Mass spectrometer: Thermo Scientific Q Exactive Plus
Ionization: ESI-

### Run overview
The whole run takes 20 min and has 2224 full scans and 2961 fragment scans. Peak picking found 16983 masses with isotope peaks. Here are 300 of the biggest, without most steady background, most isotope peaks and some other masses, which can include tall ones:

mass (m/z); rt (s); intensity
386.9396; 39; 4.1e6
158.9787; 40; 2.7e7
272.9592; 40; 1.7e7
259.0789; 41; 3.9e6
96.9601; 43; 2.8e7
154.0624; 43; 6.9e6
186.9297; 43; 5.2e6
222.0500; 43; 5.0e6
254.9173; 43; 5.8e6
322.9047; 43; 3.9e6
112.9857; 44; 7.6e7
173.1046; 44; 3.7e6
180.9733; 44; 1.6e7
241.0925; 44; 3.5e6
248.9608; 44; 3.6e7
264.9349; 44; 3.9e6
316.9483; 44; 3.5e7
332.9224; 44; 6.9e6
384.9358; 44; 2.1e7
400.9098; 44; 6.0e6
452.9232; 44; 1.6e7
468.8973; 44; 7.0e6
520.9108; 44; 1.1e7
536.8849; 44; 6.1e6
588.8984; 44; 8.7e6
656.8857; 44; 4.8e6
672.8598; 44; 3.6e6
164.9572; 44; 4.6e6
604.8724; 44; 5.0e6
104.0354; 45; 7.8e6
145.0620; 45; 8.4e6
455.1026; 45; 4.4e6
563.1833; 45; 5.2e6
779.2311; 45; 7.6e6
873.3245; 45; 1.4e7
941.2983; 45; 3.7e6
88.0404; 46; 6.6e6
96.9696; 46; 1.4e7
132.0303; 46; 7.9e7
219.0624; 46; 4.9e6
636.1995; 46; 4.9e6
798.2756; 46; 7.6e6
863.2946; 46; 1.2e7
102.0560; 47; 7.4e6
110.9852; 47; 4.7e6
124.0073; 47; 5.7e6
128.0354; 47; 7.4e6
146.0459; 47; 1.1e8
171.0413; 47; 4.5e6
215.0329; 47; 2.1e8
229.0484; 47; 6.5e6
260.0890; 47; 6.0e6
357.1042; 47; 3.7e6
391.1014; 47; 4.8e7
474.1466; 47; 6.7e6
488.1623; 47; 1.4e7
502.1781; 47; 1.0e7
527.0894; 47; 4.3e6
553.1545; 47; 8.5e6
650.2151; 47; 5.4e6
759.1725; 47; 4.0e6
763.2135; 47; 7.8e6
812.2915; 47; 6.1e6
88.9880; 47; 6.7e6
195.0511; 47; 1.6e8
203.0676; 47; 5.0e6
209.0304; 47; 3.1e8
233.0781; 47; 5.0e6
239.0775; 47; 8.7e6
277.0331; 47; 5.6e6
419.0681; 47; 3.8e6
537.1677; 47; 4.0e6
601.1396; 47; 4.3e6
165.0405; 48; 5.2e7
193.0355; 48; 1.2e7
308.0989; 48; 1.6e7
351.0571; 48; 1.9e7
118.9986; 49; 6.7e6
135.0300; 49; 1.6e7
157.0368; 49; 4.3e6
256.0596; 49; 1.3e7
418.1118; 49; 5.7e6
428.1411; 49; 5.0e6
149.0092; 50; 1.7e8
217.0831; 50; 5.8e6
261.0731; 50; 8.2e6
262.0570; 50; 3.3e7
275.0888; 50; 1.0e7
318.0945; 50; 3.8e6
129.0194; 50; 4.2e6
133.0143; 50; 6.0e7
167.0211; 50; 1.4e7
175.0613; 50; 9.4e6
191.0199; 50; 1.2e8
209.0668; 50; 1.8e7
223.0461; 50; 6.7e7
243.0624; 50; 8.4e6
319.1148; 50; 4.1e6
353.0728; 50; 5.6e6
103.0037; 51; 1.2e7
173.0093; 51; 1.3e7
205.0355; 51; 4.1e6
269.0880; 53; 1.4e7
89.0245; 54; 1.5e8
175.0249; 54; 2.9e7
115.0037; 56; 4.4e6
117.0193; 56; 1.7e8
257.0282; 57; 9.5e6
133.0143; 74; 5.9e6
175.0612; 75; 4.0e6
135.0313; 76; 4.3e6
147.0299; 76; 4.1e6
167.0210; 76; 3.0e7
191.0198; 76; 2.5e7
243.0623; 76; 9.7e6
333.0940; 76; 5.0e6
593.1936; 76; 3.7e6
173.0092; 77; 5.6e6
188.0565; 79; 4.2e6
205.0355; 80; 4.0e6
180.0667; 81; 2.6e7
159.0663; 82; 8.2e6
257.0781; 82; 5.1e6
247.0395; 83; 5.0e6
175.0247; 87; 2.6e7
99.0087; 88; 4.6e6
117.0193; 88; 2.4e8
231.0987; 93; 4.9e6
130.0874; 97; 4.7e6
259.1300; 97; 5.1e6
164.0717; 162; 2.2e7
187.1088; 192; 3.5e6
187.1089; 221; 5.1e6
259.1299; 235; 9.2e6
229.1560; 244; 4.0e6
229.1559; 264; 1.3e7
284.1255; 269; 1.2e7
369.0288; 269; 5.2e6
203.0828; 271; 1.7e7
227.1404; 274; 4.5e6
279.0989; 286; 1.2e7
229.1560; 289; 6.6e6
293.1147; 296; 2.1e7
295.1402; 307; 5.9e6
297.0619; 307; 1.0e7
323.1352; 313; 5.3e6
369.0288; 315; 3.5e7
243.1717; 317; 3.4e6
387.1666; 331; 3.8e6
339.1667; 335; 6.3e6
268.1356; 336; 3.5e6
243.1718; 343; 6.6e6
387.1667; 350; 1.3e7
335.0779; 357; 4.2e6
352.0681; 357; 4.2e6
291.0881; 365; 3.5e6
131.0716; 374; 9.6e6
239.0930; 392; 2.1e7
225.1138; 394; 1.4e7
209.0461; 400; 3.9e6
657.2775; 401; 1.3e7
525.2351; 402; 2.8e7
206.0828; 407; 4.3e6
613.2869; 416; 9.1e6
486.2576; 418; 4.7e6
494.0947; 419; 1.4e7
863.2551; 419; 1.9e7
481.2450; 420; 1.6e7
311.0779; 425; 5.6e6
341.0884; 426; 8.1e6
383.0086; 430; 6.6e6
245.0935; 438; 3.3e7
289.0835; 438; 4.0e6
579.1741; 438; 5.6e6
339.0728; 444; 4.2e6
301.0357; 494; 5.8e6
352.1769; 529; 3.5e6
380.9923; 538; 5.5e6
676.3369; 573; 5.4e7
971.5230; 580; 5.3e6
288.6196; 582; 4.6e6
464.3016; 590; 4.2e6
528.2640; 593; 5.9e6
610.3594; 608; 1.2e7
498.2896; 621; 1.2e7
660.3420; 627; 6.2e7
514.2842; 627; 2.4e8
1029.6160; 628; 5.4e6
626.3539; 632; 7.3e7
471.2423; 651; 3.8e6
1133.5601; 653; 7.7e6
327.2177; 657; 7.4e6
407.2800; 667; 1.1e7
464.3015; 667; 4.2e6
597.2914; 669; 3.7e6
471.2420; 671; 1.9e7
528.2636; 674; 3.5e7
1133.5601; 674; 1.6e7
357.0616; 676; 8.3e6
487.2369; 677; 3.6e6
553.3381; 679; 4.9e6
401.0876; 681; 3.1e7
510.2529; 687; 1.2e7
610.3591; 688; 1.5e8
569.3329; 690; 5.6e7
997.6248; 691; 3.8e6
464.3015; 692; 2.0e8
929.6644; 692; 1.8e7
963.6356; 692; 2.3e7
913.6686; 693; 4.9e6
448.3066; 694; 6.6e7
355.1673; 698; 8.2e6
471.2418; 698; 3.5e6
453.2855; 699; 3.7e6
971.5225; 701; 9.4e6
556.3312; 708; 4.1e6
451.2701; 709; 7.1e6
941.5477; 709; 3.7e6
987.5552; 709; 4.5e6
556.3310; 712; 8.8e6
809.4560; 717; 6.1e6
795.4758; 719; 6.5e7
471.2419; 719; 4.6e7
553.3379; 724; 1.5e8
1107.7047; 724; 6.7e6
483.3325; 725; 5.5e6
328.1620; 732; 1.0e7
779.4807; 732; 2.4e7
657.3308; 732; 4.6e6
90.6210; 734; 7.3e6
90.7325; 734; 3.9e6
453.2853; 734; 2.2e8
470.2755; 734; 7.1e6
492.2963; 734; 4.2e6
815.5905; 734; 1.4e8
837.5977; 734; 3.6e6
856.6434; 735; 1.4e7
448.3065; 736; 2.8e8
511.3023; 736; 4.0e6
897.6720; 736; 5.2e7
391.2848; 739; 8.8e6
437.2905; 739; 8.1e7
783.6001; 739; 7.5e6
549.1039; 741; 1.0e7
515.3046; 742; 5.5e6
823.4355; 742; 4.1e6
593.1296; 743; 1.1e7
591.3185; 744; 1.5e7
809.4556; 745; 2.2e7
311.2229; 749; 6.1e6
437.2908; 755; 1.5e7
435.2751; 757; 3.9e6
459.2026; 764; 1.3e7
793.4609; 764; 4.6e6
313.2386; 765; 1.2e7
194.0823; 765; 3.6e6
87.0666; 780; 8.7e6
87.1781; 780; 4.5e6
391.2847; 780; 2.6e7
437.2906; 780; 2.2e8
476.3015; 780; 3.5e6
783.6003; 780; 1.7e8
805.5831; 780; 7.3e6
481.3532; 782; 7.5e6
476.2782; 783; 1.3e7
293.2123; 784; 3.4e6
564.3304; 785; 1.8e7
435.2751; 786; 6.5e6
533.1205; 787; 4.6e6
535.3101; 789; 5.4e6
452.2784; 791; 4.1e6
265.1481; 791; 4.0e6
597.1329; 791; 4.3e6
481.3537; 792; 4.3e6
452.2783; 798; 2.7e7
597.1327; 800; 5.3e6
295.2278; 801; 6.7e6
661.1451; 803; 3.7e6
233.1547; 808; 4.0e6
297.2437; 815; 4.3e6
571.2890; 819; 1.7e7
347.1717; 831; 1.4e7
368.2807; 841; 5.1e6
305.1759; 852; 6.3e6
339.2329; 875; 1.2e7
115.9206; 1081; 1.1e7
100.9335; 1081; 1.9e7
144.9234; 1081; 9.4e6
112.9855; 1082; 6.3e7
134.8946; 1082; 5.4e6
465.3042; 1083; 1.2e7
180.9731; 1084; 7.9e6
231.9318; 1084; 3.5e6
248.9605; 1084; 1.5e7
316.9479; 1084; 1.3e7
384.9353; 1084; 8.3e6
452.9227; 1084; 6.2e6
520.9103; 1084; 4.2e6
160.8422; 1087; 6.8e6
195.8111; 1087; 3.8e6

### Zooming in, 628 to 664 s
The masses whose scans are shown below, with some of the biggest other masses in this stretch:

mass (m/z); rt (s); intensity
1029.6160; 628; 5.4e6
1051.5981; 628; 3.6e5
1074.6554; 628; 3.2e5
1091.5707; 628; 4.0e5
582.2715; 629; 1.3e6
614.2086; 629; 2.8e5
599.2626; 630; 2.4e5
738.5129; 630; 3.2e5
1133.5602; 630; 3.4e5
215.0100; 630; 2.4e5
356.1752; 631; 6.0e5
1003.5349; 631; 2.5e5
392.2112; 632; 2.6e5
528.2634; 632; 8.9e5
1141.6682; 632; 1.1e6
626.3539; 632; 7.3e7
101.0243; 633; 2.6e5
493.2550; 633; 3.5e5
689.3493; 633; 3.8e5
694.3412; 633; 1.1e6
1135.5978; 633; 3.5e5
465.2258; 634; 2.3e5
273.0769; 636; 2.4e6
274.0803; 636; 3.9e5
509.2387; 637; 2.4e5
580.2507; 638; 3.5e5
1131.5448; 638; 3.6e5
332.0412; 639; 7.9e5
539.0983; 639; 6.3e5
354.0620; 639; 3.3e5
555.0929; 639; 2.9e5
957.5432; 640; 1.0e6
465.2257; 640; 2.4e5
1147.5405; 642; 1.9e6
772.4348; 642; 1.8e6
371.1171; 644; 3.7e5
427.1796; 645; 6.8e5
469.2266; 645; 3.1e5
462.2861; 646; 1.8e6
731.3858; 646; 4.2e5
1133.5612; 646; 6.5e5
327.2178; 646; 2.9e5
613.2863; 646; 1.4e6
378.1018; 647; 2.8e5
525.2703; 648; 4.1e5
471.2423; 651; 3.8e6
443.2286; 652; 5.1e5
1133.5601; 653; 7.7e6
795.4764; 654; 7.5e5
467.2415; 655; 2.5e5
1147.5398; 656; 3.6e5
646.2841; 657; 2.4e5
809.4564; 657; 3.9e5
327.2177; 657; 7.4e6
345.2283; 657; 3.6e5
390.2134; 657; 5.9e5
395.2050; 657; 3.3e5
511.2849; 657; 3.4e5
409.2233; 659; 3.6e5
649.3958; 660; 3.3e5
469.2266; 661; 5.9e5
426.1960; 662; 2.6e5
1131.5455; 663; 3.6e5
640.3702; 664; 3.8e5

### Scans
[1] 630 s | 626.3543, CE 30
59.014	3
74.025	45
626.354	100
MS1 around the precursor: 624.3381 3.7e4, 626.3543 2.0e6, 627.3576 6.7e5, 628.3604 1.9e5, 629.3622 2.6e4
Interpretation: Ion C32H52NO11-, likely [M-H]- of C32H53NO11; structure open. Estimated probability 0.98. Class: Steroids and steroid derivatives.
Peak assignments: 59.014 C2H3O2-; 74.025 C2H4NO2-; 626.354 precursor

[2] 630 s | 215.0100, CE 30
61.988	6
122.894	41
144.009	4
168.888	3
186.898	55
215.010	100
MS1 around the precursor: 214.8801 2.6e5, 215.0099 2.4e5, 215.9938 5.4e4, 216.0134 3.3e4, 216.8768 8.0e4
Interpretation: Likely inorganic or metal-containing ion. Estimated probability 0.80. The spectrum may be mixed.

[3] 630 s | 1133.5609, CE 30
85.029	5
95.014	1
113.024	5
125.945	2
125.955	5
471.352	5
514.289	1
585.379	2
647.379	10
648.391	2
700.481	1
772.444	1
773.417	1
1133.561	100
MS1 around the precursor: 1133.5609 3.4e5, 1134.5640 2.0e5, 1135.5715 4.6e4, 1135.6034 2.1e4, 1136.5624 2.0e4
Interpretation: By mass alone: 113.024 C5H5O3-, 95.014 C5H3O2-, 85.029 C4H5O2-. Possible markers: 113.024 (hexuronic acid or hexose fragment).

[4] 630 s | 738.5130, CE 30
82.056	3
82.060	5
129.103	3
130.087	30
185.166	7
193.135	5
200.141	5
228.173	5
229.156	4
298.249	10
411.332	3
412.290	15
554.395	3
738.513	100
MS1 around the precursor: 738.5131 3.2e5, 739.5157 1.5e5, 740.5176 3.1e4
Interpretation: By mass alone: 130.087 C6H12NO2-, 129.103 C6H13N2O-.

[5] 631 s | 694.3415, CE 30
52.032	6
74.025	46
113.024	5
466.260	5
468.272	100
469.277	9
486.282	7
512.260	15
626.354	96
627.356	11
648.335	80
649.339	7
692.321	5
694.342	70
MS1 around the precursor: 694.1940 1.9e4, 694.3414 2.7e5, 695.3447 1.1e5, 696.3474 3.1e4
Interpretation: Comes out with scan 1, and the two masses fit one molecule, C32H53NO11, as [M-H]- there and [M-H+HCOONa]- here. From this scan alone: Losses from the precursor: CH2O2 to 648.335. By mass alone: 113.024 C5H5O3-, 74.025 C2H4NO2-. Possible markers: 74.025 (glycinate).

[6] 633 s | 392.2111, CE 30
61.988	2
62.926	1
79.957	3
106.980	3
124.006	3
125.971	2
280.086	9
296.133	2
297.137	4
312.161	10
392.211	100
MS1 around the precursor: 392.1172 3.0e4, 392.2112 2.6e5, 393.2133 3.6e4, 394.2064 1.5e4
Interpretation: The ion is C18H34NO6S-. Estimated probability 0.97.
Peak assignments: 106.980 C2H3O3S-; 124.006 C2H6NO3S-; 280.086 C10H18NO6S-; 296.133 C15H22NO3S-; 297.137 C12H25O6S-; 392.211 precursor

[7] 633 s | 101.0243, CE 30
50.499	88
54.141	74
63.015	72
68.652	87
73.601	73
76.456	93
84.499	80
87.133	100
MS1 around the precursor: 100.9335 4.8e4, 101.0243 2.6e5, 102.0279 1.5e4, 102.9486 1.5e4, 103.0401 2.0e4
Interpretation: The ion is C4H5O3-. May be an in-source fragment. Some main peaks are unassigned, so the spectrum may be mixed.

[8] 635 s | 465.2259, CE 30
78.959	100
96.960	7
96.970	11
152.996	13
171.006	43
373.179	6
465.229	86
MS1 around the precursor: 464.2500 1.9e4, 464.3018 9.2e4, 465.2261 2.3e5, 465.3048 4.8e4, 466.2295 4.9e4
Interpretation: Likely the lipid LPA 18:2;O2 (C21H39O9P, [M-H]-). Estimated probability 0.83.
Peak assignments: 78.959 O3P-; 96.970 H2O4P-; 152.996 C3H6O5P-; 171.006 C3H8O6P-; 373.179 C18H30O6P-; 465.229 precursor

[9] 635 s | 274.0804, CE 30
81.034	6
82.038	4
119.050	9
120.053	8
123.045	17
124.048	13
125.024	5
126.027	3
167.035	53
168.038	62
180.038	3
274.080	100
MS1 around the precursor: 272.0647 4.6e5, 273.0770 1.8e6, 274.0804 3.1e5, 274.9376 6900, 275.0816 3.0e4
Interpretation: The ion is C15H13O5-. The selected precursor is its M+1 isotope peak. Estimated probability 0.95.

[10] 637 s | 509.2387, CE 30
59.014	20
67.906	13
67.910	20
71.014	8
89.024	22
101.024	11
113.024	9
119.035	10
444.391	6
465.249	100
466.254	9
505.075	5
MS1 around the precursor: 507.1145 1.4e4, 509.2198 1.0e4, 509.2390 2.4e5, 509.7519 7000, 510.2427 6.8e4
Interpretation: Best ion formula, uncertain: C26H37O10-. Estimated probability 0.51.
Peak assignments: 59.014 C2H3O2-; 71.014 C3H3O2-; 89.024 C3H5O3-; 101.024 C4H5O3-; 113.024 C5H5O3-; 119.035 C4H7O4-; 465.249 C25H37O8-

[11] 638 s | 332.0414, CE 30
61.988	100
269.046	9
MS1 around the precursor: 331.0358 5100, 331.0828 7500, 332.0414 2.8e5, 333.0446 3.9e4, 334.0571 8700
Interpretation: Best ion formula, uncertain: C15H10NO8-. Estimated probability 0.60.

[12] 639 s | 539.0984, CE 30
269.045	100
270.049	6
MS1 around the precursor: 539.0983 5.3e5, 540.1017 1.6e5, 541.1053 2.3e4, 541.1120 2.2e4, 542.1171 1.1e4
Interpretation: Best ion formula, uncertain: C30H19O10-. Estimated probability 0.88.
Peak assignments: 269.045 C15H9O5-

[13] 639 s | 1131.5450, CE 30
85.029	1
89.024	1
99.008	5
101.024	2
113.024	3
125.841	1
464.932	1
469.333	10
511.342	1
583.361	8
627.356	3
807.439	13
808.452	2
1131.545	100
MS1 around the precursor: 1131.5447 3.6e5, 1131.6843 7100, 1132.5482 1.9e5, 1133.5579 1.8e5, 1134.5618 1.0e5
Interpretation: Losses from the precursor: C12H20O10 to 807.439. By mass alone: 113.024 C5H5O3-, 101.024 C4H5O3-, 99.008 C4H3O3-, 89.024 C3H5O3-, 85.029 C4H5O2-. Possible markers: 113.024 (hexuronic acid or hexose fragment).

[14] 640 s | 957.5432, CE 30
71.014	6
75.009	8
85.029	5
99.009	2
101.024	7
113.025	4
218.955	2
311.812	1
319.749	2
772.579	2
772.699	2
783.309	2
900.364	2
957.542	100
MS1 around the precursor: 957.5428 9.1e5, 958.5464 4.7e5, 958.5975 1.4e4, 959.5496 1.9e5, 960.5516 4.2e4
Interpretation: Best ion formula, uncertain: C49H81O18-. Estimated probability 0.78.
Peak assignments: 71.014 C3H3O2-; 75.009 C2H3O3-; 85.029 C4H5O2-; 99.009 C4H3O3-; 101.024 C4H5O3-; 113.025 C5H5O3-; 957.542 precursor

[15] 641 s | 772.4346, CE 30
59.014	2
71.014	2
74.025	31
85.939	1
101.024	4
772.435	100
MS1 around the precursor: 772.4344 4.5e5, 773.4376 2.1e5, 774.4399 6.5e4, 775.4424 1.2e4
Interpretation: By mass alone: 101.024 C4H5O3-, 74.025 C2H4NO2-, 71.014 C3H3O2-, 59.014 C2H3O2-. Possible markers: 74.025 (glycinate).

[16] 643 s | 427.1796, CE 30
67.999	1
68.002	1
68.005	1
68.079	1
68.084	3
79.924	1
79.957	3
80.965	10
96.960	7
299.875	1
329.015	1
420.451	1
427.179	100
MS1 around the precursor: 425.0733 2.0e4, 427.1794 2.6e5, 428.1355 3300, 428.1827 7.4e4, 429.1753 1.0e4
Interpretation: Tentative formulas, best first: C21H31O7S- 0.22.

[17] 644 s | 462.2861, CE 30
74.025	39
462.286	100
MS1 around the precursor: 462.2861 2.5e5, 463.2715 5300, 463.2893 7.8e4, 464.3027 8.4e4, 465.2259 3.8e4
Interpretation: Best ion formula, uncertain: C26H40NO6-. Estimated probability 0.59. Class: Steroids and steroid derivatives.
Peak assignments: 74.025 C2H4NO2-; 462.286 precursor
Candidates for C26H41NO6 [M-H]-, with the chance of each: 7-oxo-glycodeoxycholate, CC(CCC(=O)NCC(=O)O)C1CCC2C3C(=O)CC4CC(O)CCC4(C)C3CC(O)C12C, p=24%; none of these, p=76%

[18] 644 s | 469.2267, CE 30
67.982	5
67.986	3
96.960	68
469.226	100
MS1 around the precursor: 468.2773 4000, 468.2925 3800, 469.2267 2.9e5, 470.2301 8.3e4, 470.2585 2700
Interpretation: Best ion formula, uncertain: C24H37O7S-. A better scan would help confirm this. Estimated probability 0.69.
Peak assignments: 96.960 HO4S-; 469.226 precursor

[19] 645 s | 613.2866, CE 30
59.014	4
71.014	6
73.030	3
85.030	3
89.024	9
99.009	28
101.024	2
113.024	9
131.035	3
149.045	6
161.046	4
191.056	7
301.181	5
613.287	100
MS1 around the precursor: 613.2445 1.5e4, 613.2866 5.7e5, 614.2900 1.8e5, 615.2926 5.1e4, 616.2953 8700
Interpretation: Ion C30H45O13-, likely [M-H]- of C30H46O13; structure open. Estimated probability 0.99.
Peak assignments: 59.014 C2H3O2-; 71.014 C3H3O2-; 73.030 C3H5O2-; 85.030 C4H5O2-; 89.024 C3H5O3-; 99.009 C4H3O3-; 101.024 C4H5O3-; 113.024 C5H5O3-; 131.035 C5H7O4-; 149.045 C5H9O5-; 161.046 C6H9O5-; 191.056 C7H11O6-; 301.181 C19H25O3-; 613.287 precursor

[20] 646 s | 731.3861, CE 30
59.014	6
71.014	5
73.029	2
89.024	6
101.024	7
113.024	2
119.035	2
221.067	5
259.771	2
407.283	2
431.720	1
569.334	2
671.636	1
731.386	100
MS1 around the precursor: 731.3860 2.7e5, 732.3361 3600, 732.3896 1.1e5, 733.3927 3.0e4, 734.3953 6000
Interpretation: Best ion formula, uncertain: C36H59O15-. Estimated probability 0.74.
Peak assignments: 59.014 C2H3O2-; 71.014 C3H3O2-; 73.029 C3H5O2-; 89.024 C3H5O3-; 101.024 C4H5O3-; 113.024 C5H5O3-; 119.035 C4H7O4-; 221.067 C8H13O7-; 569.334 C30H49O10-; 731.386 precursor
Candidates for C36H60O15 [M-H]-, with the chance of each: CC(CCC(=O)O)C1CCC2C3C(OC4OC(CO)C(O)C(O)C4O)CC4CC(O)CCC4(C)C3CC(OC3OC(CO)C(O)C(O)C3O)C12C, p=15%; CC(CCC(=O)OCC1(OC2OC(CO)C(O)C(O)C2O)OC(CO)C(O)C1O)C1CCC2C3C(O)CC4CC(O)CCC4(C)C3CC(O)C12C, p=5%; OCC1OC(OC2CC3C(O)CC(O)C(C4C(O)C(C5CCC(O)CC5)OC5CC(O)CC(O)C54)C3OC2C2CCC(O)CC2)C(O)C(O)C1O, p=5%; none of these, p=75%

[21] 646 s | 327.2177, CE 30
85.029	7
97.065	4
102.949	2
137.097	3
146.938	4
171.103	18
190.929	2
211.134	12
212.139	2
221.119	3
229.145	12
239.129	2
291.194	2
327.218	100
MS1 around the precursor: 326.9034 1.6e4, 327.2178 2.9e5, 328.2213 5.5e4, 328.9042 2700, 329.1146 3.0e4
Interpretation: C18H32O5, [M-H]-: FA 18:2;O3 or an isomer (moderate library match). Belongs to fatty acid.
Peak assignments: 85.029 C4H5O2-; 97.065 C6H9O-; 137.097 C9H13O-; 171.103 C9H15O3-; 211.134 C12H19O3-; 229.145 C12H21O4-; 239.129 C13H19O4-; 327.218 precursor

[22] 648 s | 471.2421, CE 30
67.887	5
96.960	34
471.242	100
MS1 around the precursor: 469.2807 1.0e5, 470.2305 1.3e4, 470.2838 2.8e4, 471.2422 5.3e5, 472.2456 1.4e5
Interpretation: Ion C24H39O7S-, likely [M-H]- of C24H40O7S; structure open. Estimated probability 0.78. Class: Steroids and steroid derivatives.
Peak assignments: 96.960 HO4S-; 471.242 precursor
Candidates for C24H40O7S [M-H]-, with the chance of each: Ursodeoxycholic acid 3-sulfate, CC(CCC(=O)O)C1CCC2C3C(O)CC4CC(OS(=O)(=O)O)CCC4(C)C3CCC12C, p=17%; Chenodeoxycholic acid sulfate, CC(CCC(=O)O)C1CCC2C3C(OS(=O)(=O)O)CC4CC(O)CCC4(C)C3CCC12C, p=9%; CC(CCC(=O)O)C1CCC2C3CCC4CC(O)(OS(=O)(=O)O)CCC4(C)C3CCC12C, p=7%; 3-Ketopetromyzonol sulfate, CC(CCCOS(=O)(=O)O)C1CCC2C3C(O)CC4CC(=O)CCC4(C)C3CC(O)C12C, p=7%; deoxycholic acid sulfate, CC(CCC(=O)OS(=O)(=O)O)C1CCC2C3C(O)CC4CCCCC4(C)C3CC(O)C12C, p=6%; none of these, p=54%

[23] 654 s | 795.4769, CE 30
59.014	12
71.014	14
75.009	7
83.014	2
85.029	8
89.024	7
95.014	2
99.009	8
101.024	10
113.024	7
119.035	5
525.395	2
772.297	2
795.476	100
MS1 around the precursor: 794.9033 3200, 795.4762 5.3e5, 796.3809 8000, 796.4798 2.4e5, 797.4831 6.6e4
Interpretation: By mass alone: 113.024 C5H5O3-, 101.024 C4H5O3-, 99.009 C4H3O3-, 95.014 C5H3O2-, 89.024 C3H5O3-, 85.029 C4H5O2-, 83.014 C4H3O2-, 75.009 C2H3O3-, 71.014 C3H3O2-, 59.014 C2H3O2-. Possible markers: 113.024 (hexuronic acid or hexose fragment), 89.024 (lactate).

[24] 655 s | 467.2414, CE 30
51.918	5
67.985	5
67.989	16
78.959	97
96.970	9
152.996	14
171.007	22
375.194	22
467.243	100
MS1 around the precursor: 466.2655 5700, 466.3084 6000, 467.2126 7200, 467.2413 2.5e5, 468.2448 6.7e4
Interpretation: Ion C21H40O9P-, likely [M-H]- of C21H41O9P; structure open. Estimated probability 0.70.
Peak assignments: 78.959 O3P-; 96.970 H2O4P-; 152.996 C3H6O5P-; 171.007 C3H8O6P-; 375.194 C18H32O6P-; 467.243 precursor

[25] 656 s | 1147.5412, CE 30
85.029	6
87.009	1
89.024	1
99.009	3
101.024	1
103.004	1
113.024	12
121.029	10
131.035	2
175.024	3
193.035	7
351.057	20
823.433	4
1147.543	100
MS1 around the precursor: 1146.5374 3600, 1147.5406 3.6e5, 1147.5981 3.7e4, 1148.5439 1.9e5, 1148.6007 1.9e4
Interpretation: Losses from the precursor: C12H20O10 to 823.433. By mass alone: 131.035 C5H7O4-, 113.024 C5H5O3-, 103.004 C3H3O4-, 101.024 C4H5O3-, 99.009 C4H3O3-, 89.024 C3H5O3-, 87.009 C3H3O3-, 85.029 C4H5O2-. Possible markers: 113.024 (hexuronic acid or hexose fragment).

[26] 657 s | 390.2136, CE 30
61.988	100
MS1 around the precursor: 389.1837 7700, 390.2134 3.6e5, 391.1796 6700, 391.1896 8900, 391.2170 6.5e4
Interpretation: Best ion formula, uncertain: C18H32NO8-. Estimated probability 0.71.

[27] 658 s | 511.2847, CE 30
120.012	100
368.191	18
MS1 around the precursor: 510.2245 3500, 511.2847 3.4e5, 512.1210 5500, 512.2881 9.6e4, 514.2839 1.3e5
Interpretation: Tentative formulas, best first: C26H43N2O6S- 0.30.

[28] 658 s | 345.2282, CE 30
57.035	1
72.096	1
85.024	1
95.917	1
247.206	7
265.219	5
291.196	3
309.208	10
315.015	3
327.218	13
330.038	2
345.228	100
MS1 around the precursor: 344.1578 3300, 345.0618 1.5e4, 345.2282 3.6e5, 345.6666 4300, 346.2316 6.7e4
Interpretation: Ion C18H33O6-, likely [M-H]- of C18H34O6; structure open. Estimated probability 0.98.
Peak assignments: 57.035 C3H5O-; 247.206 C17H27O-; 291.196 C18H27O3-; 309.208 C18H29O4-; 327.218 C18H31O5-; 345.228 precursor

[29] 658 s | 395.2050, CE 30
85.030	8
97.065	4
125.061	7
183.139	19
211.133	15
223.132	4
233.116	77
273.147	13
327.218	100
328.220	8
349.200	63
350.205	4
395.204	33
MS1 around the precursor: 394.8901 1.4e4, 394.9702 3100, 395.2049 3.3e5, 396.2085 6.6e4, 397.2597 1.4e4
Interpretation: Losses from the precursor: CH2O2 to 349.200. By mass alone: 125.061 C7H9O2-, 85.030 C4H5O2-. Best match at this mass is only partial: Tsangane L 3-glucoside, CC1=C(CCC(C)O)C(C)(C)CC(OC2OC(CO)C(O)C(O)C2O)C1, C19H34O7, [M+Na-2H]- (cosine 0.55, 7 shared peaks).

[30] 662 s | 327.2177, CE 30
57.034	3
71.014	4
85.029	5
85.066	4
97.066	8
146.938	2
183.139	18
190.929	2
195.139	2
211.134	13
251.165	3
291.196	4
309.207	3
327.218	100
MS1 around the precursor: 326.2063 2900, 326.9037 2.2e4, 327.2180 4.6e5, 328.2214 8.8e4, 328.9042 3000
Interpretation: Ion C18H31O5-, likely [M-H]- of C18H32O5; structure open. Estimated probability 0.97. Class: Fatty Acyls.
Peak assignments: 57.034 C3H5O-; 71.014 C3H3O2-; 85.029 C4H5O2-; 85.066 C5H9O-; 97.066 C6H9O-; 183.139 C11H19O2-; 195.139 C12H19O2-; 211.134 C12H19O3-; 251.165 C15H23O3-; 291.196 C18H27O3-; 309.207 C18H29O4-; 327.218 precursor

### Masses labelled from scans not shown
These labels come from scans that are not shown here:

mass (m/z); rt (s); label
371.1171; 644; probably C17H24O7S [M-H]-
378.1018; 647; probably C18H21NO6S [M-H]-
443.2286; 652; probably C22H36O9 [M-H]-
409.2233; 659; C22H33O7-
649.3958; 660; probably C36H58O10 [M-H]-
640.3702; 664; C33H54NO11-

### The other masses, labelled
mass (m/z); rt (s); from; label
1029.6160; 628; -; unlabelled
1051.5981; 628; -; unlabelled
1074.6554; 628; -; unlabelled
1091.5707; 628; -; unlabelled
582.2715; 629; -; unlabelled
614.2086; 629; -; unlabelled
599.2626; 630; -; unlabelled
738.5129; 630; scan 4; unlabelled
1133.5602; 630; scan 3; unlabelled
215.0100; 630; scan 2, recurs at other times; probably an inorganic or metal-containing ion (perhaps background, or a peak's tail)
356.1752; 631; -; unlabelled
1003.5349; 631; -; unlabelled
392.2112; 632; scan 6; C18H34NO6S-
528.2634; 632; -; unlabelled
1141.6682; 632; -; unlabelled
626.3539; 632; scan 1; probably C32H53NO11 [M-H]-
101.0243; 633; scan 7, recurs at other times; probably C4H5O3- (the spectrum may be mixed) (perhaps background, or a peak's tail)
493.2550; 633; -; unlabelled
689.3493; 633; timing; probably [M+NO3]- of the molecule that gives 626.3539 (C32H53NO11)
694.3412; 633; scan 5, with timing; probably [M-H+HCOONa]- of the molecule that gives 626.3539 (C32H53NO11)
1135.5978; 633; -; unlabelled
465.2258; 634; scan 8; likely LPA 18:2;O2, C21H39O9P [M-H]-
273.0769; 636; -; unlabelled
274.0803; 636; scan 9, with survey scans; probably an isotope peak of 273.0769
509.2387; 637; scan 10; tentatively C26H37O10-
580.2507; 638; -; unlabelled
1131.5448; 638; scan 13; unlabelled
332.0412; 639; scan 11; tentatively C15H10NO8-
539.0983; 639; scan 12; tentatively C30H19O10-
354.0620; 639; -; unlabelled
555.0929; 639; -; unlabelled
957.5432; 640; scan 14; tentatively C49H81O18-
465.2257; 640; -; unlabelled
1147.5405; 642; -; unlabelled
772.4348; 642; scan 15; unlabelled
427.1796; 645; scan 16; unlabelled
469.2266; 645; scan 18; tentatively C24H37O7S-
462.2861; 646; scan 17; tentatively C26H40NO6-
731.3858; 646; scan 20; tentatively C36H59O15-
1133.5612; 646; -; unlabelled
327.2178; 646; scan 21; tentatively FA 18:2;O3 or an isomer, C18H32O5 [M-H]-
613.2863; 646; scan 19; probably C30H46O13 [M-H]-
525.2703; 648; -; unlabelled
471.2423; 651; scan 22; probably C24H40O7S [M-H]-
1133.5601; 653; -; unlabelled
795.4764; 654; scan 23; unlabelled
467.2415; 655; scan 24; probably C21H41O9P [M-H]-
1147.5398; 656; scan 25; unlabelled
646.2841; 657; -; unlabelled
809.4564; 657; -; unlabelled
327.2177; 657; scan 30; probably C18H32O5 [M-H]-
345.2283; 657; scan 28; probably C18H34O6 [M-H]-
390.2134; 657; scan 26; tentatively C18H32NO8-
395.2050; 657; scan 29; unlabelled
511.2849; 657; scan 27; unlabelled
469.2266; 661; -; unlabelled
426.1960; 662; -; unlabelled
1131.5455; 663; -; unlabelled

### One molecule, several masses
- At 632 s, 3 masses probably come from one molecule, C32H53NO11: 626.3539 [M-H]-, 689.3493 [M+NO3]- and 694.3412 [M-H+HCOONa]-.